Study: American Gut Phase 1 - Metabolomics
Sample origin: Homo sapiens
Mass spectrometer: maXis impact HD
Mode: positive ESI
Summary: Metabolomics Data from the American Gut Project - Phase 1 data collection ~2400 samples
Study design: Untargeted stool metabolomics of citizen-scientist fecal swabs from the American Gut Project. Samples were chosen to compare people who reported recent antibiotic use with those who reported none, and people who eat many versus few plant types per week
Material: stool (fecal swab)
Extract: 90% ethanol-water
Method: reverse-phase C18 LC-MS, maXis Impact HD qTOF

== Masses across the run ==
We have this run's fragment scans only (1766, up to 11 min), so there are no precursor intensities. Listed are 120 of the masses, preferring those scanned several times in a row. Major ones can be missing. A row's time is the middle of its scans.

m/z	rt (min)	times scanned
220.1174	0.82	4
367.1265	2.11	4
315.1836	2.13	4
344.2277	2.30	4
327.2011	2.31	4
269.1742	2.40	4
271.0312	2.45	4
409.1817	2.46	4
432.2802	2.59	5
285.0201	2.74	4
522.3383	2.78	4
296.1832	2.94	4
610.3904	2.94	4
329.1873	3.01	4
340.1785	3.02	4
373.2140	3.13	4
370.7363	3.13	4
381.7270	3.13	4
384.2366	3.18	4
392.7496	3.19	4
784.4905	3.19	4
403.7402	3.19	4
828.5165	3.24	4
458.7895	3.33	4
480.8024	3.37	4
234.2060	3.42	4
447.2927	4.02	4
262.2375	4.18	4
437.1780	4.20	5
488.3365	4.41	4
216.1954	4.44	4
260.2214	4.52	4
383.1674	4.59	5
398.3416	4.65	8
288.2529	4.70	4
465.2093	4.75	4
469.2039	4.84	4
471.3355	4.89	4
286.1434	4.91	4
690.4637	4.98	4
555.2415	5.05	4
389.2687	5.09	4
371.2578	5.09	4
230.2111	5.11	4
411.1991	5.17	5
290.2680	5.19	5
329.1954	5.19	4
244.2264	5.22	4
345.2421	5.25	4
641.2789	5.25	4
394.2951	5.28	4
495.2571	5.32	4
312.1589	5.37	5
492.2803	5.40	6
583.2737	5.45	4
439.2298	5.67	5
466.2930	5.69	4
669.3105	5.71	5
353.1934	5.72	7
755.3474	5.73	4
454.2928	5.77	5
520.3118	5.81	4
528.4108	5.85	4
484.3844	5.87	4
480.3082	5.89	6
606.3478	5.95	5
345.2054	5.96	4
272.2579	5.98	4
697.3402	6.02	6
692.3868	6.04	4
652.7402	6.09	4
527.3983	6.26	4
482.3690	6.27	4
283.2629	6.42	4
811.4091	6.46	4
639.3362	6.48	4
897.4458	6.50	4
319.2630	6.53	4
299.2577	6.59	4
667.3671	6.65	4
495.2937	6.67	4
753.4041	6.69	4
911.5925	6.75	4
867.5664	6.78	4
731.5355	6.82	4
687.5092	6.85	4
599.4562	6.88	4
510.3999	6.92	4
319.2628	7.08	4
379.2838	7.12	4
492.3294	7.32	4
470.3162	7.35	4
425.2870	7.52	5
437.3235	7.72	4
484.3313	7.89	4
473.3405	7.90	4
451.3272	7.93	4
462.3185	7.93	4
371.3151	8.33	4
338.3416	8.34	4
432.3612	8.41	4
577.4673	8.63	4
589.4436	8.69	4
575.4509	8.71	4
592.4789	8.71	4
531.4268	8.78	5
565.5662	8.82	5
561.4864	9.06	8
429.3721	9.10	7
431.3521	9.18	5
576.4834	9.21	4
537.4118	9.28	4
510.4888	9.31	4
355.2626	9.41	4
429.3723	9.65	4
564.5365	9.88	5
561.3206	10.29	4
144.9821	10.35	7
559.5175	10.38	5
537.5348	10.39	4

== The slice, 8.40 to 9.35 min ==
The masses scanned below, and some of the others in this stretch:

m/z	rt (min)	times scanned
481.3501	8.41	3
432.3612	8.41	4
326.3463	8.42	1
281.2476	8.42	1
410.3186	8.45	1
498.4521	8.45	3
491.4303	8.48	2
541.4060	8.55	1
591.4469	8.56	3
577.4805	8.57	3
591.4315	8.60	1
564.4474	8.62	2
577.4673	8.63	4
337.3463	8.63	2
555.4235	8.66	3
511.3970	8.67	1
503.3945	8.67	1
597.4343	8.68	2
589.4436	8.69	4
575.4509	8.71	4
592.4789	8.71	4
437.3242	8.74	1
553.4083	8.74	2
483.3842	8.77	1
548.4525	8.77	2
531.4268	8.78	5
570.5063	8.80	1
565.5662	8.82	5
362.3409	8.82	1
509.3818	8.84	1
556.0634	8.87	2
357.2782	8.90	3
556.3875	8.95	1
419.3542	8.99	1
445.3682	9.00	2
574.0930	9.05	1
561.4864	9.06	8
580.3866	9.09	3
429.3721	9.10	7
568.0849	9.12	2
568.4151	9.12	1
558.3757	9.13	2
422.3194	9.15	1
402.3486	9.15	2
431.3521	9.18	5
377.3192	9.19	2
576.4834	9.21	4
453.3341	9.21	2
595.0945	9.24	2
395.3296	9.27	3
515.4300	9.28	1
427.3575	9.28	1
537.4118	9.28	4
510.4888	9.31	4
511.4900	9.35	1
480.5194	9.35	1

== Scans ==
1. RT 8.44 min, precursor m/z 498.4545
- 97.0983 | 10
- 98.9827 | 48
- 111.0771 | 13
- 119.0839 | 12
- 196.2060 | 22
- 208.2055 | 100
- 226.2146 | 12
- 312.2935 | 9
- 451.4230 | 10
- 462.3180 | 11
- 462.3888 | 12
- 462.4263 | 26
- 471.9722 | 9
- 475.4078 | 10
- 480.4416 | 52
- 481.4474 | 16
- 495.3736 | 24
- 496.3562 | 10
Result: The ion is C30H60NO4+. A better scan would help confirm this.

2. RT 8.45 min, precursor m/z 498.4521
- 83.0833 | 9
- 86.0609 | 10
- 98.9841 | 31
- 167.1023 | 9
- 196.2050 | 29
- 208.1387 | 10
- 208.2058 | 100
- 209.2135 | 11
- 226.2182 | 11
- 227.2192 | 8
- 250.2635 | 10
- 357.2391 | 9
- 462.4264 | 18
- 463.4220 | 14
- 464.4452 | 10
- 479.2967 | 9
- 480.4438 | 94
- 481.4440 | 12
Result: The ion is C30H60NO4+.

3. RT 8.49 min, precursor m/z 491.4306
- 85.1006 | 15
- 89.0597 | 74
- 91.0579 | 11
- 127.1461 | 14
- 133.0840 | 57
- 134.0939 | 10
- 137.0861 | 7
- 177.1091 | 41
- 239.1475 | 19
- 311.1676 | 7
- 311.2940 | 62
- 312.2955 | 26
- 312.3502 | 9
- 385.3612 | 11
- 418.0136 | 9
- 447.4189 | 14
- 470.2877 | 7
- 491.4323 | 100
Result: Ion C28H59O6+, likely [M+H]+ of C28H58O6; structure open. Some main peaks are unassigned, so the spectrum may be mixed.

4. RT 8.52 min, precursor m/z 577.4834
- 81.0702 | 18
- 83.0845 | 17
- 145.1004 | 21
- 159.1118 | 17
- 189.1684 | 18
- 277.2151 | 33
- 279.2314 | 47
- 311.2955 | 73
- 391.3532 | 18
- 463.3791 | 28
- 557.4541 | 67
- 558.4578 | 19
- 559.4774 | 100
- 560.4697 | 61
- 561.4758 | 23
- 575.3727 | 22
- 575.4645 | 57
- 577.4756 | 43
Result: Best ion formula, uncertain: C36H65O5+.

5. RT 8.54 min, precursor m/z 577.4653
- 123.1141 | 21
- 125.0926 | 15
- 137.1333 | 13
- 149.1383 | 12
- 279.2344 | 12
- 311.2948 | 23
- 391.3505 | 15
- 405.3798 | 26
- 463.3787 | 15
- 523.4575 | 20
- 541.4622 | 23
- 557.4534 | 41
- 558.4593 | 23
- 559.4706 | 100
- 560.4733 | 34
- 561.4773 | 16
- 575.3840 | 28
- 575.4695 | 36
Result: Best ion formula, uncertain: C32H65O8+. A better scan would help confirm this. Some main peaks are unassigned, so the spectrum may be mixed.

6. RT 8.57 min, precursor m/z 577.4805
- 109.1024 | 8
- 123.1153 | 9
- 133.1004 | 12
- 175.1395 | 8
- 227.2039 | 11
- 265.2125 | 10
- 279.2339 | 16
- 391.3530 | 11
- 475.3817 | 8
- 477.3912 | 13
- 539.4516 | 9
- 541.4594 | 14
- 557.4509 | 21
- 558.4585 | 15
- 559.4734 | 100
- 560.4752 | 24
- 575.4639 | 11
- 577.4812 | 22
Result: Best ion formula, uncertain: C36H65O5+. Estimated probability 0.77.
Peaks: m/z 133.1004 C10H13+; m/z 477.3912 C30H53O4+; m/z 541.4594 C36H61O3+ loss of 2 H2O; m/z 559.4734 C36H63O4+ loss of H2O; m/z 577.4812 C36H65O5+ (precursor)

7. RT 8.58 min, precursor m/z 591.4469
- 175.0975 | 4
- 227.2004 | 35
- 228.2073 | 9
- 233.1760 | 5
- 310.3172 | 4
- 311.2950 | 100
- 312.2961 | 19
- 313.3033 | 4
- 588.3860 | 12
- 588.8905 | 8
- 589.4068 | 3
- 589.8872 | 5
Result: Ion C32H63O9+, likely [M+H]+ of C32H62O9; structure open. A better scan would help confirm this. Estimated probability 0.88.
Chance of each structure for C32H62O9 [M+H]+: CCCCCCCCCCCCCCCCCC(=O)OCCOCCOCCOCCOCCOCCC(=O)OC 43%; CCCCCCCCCCCCCCCCCC(=O)OCCOCCOCCOCCOCCOCCOC(C)=O 8%; something else 49%
Peaks: m/z 227.2004 C14H27O2+; m/z 311.2950 C20H39O2+

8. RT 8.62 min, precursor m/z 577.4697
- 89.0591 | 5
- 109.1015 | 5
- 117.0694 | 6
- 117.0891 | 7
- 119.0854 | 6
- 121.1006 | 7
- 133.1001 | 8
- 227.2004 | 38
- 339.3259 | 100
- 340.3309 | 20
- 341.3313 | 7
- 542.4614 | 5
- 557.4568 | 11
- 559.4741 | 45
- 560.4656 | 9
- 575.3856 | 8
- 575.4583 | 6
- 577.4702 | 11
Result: Best ion formula, uncertain: C32H65O8+. A better scan would help confirm this. Estimated probability 0.73.
Peaks: m/z 109.1015 C8H13+; m/z 117.0694 C9H9+; m/z 119.0854 C9H11+; m/z 121.1006 C9H13+; m/z 133.1001 C10H13+; m/z 227.2004 C14H27O2+; m/z 339.3259 C22H43O2+; m/z 577.4702 C32H65O8+ (precursor)

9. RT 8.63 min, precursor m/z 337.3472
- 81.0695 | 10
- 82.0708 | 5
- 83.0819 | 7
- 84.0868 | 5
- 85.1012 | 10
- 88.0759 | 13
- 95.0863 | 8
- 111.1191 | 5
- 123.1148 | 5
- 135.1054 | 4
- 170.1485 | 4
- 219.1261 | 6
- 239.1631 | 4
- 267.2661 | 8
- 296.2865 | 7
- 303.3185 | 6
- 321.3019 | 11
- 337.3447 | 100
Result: Best ion formula, uncertain: C23H45O+. A better scan would help confirm this.

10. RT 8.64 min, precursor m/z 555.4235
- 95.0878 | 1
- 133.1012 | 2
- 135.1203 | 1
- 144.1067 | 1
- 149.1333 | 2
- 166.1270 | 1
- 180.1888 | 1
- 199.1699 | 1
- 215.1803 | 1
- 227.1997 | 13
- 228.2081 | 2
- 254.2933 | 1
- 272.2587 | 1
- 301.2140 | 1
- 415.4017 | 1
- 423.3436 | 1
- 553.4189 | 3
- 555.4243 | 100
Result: Best ion formula, uncertain: C30H60NaO7+. A better scan would help confirm this. Estimated probability 0.73.
Peaks: m/z 133.1012 C10H13+; m/z 199.1699 C12H23O2+; m/z 215.1803 C16H23+; m/z 227.1997 C14H27O2+; m/z 423.3436 C24H48NaO4+; m/z 555.4243 C30H60NaO7+ (precursor)

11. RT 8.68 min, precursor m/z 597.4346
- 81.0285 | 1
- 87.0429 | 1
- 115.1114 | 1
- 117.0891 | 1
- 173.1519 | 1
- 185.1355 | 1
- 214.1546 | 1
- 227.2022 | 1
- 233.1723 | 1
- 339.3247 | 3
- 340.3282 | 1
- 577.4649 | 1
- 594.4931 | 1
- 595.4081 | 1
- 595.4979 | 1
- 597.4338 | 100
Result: Best ion formula, uncertain: C32H62NaO8+. This ion alone may not settle the call.

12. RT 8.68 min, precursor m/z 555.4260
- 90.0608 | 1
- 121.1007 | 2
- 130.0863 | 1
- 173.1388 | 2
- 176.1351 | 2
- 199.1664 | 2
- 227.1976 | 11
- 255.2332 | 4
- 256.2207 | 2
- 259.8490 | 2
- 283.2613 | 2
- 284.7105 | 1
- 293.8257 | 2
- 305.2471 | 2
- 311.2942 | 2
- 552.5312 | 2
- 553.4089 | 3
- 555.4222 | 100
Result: Best ion formula, uncertain: C30H60NaO7+. A better scan would help confirm this.

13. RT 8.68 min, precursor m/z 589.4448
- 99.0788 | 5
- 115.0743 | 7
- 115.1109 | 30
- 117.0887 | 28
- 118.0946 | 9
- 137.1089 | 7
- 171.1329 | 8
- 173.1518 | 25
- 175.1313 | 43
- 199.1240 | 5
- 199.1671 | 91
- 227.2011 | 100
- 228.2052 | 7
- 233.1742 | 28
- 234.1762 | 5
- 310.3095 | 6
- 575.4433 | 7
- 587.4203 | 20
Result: Best ion formula, uncertain: C36H61O6+. A better scan would help confirm this.

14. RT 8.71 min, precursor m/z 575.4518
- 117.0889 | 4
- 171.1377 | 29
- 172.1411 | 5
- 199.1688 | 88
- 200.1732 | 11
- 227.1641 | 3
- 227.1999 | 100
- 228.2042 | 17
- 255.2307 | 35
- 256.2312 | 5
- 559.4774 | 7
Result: Tentatively CCCCCCCCCCCC(=O)OCCOCCOCCOCCOCCOC(=O)CCCCCCCCC or a related isomer (C32H62O8, [M+H]+). Estimated probability 0.70. Likely class: Glycerolipids.
Peaks: m/z 171.1377 C10H19O2+; m/z 199.1688 C12H23O2+; m/z 227.1999 C14H27O2+; m/z 255.2307 C16H31O2+

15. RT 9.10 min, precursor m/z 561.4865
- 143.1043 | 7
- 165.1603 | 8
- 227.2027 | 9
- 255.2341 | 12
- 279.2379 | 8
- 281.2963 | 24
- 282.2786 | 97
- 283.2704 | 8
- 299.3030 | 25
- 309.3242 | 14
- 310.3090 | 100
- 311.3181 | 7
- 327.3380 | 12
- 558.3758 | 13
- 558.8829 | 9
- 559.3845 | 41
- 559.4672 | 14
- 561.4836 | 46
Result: Best ion formula, uncertain: C36H65O4+. A better scan would help confirm this. Some main peaks are unassigned, so the spectrum may be mixed.

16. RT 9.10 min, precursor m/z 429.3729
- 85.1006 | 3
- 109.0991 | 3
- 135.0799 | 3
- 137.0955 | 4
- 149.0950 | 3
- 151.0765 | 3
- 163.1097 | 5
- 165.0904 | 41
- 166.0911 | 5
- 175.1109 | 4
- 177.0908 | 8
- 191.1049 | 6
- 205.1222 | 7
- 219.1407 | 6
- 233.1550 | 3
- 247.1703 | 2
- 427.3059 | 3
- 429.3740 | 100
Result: The ion is C29H49O2+. Estimated probability 0.99. Likely class: Prenol lipids.
Chance of each structure: Cc1c(C)c2c(c(C)c1O)C=CC(C)(CCCC(C)CCCC(C)CCCC(C)C)O2 as [M+H]+ 12%; Tocopherylquinone, CC1=C(C)C(=O)C(CCC(C)(O)CCCC(C)CCCC(C)CCCC(C)C)=C(C)C1=O as [M+H-H2O]+ 9%; Cc1c(C)c2c(c(C)c1O)CCC(C)(CCCC(C)CCCC(C)CCCC(C)(C)O)O2 as [M+H-H2O]+ 4%; 13-hydroxy-alpha-tocopherol, Cc1c(C)c2c(c(C)c1O)CCC(C)(CCCC(C)CCCC(C)CCCC(C)CO)O2 as [M+H-H2O]+ 3%; something else 72%
Peaks: m/z 85.1006 C6H13+; m/z 135.0799 C9H11O+; m/z 137.0955 C9H13O+; m/z 149.0950 C10H13O+; m/z 165.0904 C10H13O2+; m/z 175.1109 C12H15O+; m/z 177.0908 C11H13O2+; m/z 205.1222 C13H17O2+; m/z 247.1703 C16H23O2+; m/z 429.3740 C29H49O2+ (precursor)

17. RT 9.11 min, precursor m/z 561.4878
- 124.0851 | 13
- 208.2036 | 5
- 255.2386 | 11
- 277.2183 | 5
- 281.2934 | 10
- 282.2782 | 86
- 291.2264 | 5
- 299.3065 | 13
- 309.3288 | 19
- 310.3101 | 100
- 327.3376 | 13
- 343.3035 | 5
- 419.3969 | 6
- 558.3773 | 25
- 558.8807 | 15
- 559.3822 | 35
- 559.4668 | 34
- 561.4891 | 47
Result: Best ion formula, uncertain: C36H65O4+. A better scan would help confirm this. Some main peaks are unassigned, so the spectrum may be mixed.

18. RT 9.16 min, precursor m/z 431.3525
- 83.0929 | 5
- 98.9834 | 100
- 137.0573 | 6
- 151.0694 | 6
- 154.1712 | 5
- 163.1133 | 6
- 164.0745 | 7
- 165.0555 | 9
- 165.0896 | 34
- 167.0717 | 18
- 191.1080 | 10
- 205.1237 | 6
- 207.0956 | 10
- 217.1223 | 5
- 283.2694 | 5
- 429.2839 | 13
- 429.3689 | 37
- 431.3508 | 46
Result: Best ion formula, uncertain: C28H47O3+. A better scan would help confirm this. Some main peaks are unassigned, so the spectrum may be mixed.

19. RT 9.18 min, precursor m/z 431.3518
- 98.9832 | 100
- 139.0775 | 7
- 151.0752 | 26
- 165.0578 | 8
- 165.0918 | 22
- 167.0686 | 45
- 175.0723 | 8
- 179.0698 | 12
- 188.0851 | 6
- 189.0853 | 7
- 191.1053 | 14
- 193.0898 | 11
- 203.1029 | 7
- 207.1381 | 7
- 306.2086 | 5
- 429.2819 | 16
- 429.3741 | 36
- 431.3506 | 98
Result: Best ion formula, uncertain: C28H47O3+.

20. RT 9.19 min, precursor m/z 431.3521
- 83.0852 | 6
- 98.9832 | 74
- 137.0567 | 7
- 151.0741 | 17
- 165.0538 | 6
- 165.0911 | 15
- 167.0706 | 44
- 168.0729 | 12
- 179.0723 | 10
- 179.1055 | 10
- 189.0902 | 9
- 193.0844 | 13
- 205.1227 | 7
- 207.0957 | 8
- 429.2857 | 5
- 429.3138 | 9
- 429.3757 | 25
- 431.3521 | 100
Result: Best ion formula, uncertain: C28H47O3+.

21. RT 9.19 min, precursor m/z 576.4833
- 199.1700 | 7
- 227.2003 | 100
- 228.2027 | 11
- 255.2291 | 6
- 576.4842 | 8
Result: The ion is C32H66NO7+. This ion alone may not settle the call. Estimated probability 0.92.
Peaks: m/z 199.1700 C12H23O2+; m/z 227.2003 C14H27O2+; m/z 576.4842 C32H66NO7+ (precursor)

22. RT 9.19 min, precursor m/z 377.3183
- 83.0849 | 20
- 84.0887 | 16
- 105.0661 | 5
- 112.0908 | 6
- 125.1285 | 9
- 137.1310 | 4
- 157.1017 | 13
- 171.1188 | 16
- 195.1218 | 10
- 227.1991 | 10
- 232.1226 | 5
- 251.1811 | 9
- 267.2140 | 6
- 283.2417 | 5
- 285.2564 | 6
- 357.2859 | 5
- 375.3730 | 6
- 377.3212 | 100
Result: The ion is C28H41+. A better scan would help confirm this.

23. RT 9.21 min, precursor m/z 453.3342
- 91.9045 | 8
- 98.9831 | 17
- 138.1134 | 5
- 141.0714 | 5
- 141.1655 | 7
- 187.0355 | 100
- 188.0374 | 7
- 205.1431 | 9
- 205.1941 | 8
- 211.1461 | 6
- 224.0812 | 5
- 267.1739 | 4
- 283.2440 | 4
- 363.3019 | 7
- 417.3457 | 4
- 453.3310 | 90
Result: Ranked ion formulas (unconfirmed): C23H50O6P+, score 0.51. If right, neutral C23H49O6P, [M+H]+. Assuming C23H50O6P+: assigned product ions: 363.3019 C20H44O3P+, 211.1461 C9H24O3P+, 205.1941 C15H25+, 187.0355 C4H12O6P+, 98.9831 H4O4P+.

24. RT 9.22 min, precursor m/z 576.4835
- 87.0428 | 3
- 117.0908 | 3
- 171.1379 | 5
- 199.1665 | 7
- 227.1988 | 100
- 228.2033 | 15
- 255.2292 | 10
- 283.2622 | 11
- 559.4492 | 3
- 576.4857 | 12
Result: Tentatively CCCCCCCCCCCC(=O)OCCOCCOCCOCCOC(=O)CCCCCCCCCCC or a related isomer (C32H62O7, [M+NH4]+). Estimated probability 0.62. Likely class: Glycerolipids.
Peaks: m/z 171.1379 C10H19O2+; m/z 227.1988 C14H27O2+; m/z 283.2622 C18H35O2+; m/z 576.4857 C32H66NO7+ (precursor)

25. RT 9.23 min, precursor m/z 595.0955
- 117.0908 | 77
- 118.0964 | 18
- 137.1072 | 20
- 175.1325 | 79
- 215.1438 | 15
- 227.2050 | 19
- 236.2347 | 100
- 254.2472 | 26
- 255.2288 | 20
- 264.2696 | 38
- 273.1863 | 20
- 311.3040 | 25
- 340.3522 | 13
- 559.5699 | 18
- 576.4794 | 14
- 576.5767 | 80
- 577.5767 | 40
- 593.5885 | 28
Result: Small ions: 137.1072 C8H13N2+.

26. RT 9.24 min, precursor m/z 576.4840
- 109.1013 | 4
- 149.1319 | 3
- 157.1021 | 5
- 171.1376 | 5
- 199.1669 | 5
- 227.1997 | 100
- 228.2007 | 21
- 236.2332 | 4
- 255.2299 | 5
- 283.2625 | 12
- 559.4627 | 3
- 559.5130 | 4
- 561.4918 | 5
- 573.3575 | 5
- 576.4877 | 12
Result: Best ion formula, uncertain: C32H66NO7+. This ion alone may not settle the call. Estimated probability 0.76.
Peaks: m/z 171.1376 C10H19O2+; m/z 227.1997 C14H27O2+; m/z 255.2299 C16H31O2+; m/z 283.2625 C18H35O2+; m/z 576.4877 C32H66NO7+ (precursor)

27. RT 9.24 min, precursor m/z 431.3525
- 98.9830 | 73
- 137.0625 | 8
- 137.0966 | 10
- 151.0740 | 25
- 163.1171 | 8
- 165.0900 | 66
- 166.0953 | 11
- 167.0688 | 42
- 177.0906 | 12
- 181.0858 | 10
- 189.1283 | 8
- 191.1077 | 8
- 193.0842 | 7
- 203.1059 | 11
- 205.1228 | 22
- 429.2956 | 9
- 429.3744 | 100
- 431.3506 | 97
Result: Best ion formula, uncertain: C28H47O3+. A better scan would help confirm this.

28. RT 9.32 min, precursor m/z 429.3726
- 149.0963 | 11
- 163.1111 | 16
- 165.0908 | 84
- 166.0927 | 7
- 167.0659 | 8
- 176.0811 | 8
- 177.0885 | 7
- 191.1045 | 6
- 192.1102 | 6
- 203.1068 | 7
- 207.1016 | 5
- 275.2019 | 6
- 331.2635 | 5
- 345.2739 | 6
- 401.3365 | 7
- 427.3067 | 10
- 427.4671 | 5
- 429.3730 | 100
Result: The ion is C29H49O2+. Estimated probability 0.99.
Peaks: m/z 149.0963 C10H13O+; m/z 163.1111 C11H15O+; m/z 165.0908 C10H13O2+; m/z 203.1068 C13H15O2+; m/z 331.2635 C22H35O2+ loss of C7H14; m/z 429.3730 C29H49O2+ (precursor)

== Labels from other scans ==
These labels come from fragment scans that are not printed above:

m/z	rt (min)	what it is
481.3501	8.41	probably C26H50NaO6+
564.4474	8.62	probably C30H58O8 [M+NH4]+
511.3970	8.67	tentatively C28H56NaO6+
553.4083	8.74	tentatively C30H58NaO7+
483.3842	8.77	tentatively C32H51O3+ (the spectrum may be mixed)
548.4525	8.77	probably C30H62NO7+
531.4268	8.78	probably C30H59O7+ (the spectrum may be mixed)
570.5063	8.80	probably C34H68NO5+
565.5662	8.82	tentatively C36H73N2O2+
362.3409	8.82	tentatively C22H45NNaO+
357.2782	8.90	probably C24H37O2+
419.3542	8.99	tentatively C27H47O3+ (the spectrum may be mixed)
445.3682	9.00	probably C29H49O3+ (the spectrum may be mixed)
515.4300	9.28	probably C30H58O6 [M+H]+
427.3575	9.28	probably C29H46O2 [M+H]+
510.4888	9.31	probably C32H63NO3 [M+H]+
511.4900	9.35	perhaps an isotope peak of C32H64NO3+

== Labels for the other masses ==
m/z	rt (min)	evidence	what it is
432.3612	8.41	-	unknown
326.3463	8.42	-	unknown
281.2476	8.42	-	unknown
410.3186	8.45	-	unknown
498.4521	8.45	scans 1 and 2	probably C30H60NO4+
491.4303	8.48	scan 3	probably C28H58O6 [M+H]+ (the spectrum may be mixed)
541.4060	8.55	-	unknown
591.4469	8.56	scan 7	probably C32H62O9 [M+H]+
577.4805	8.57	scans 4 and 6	tentatively C36H65O5+
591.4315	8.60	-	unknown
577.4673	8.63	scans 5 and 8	tentatively C32H65O8+ (the spectrum may be mixed)
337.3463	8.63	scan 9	tentatively C23H45O+
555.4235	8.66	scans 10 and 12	tentatively C30H60NaO7+
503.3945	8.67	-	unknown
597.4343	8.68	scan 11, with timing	probably [M+Na]+ of the molecule that gives 575.4509 (C32H62O8), usually a lab contaminant
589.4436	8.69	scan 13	tentatively C36H61O6+
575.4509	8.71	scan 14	tentatively CCCCCCCCCCCC(=O)OCCOCCOCCOCCOCCOC(=O)CCCCCCCCC or an isomer, C32H62O8 [M+H]+, usually a lab contaminant
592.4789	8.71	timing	probably [M+NH4]+ of the molecule that gives 575.4509 (C32H62O8), usually a lab contaminant
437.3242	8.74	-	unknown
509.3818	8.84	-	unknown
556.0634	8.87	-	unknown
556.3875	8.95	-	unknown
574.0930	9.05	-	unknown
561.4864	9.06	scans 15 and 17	tentatively C36H65O4+ (the spectrum may be mixed)
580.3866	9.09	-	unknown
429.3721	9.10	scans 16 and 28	C29H49O2+
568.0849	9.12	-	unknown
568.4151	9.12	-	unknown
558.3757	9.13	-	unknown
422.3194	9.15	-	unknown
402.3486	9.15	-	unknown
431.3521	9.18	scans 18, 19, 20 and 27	tentatively C28H47O3+ (the spectrum may be mixed)
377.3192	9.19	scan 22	probably C28H41+
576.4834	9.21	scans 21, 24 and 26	tentatively CCCCCCCCCCCC(=O)OCCOCCOCCOCCOC(=O)CCCCCCCCCCC or an isomer, C32H62O7 [M+NH4]+, usually a lab contaminant
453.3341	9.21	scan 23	unknown
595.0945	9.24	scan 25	unknown
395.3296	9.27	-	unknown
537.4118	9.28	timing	probably [M+Na]+ of the molecule that gives 515.4300 (C30H58O6)
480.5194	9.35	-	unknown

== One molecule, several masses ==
- At 8.71 min, 3 masses probably come from one molecule, tentatively CCCCCCCCCCCC(=O)OCCOCCOCCOCCOCCOC(=O)CCCCCCCCC or an isomer (C32H62O8), usually a lab contaminant: 575.4509 [M+H]+, 597.4343 [M+Na]+ and 592.4789 [M+NH4]+.
- At 9.28 min, 2 masses probably come from one molecule, C30H58O6: 515.4300 [M+H]+ and 537.4118 [M+Na]+.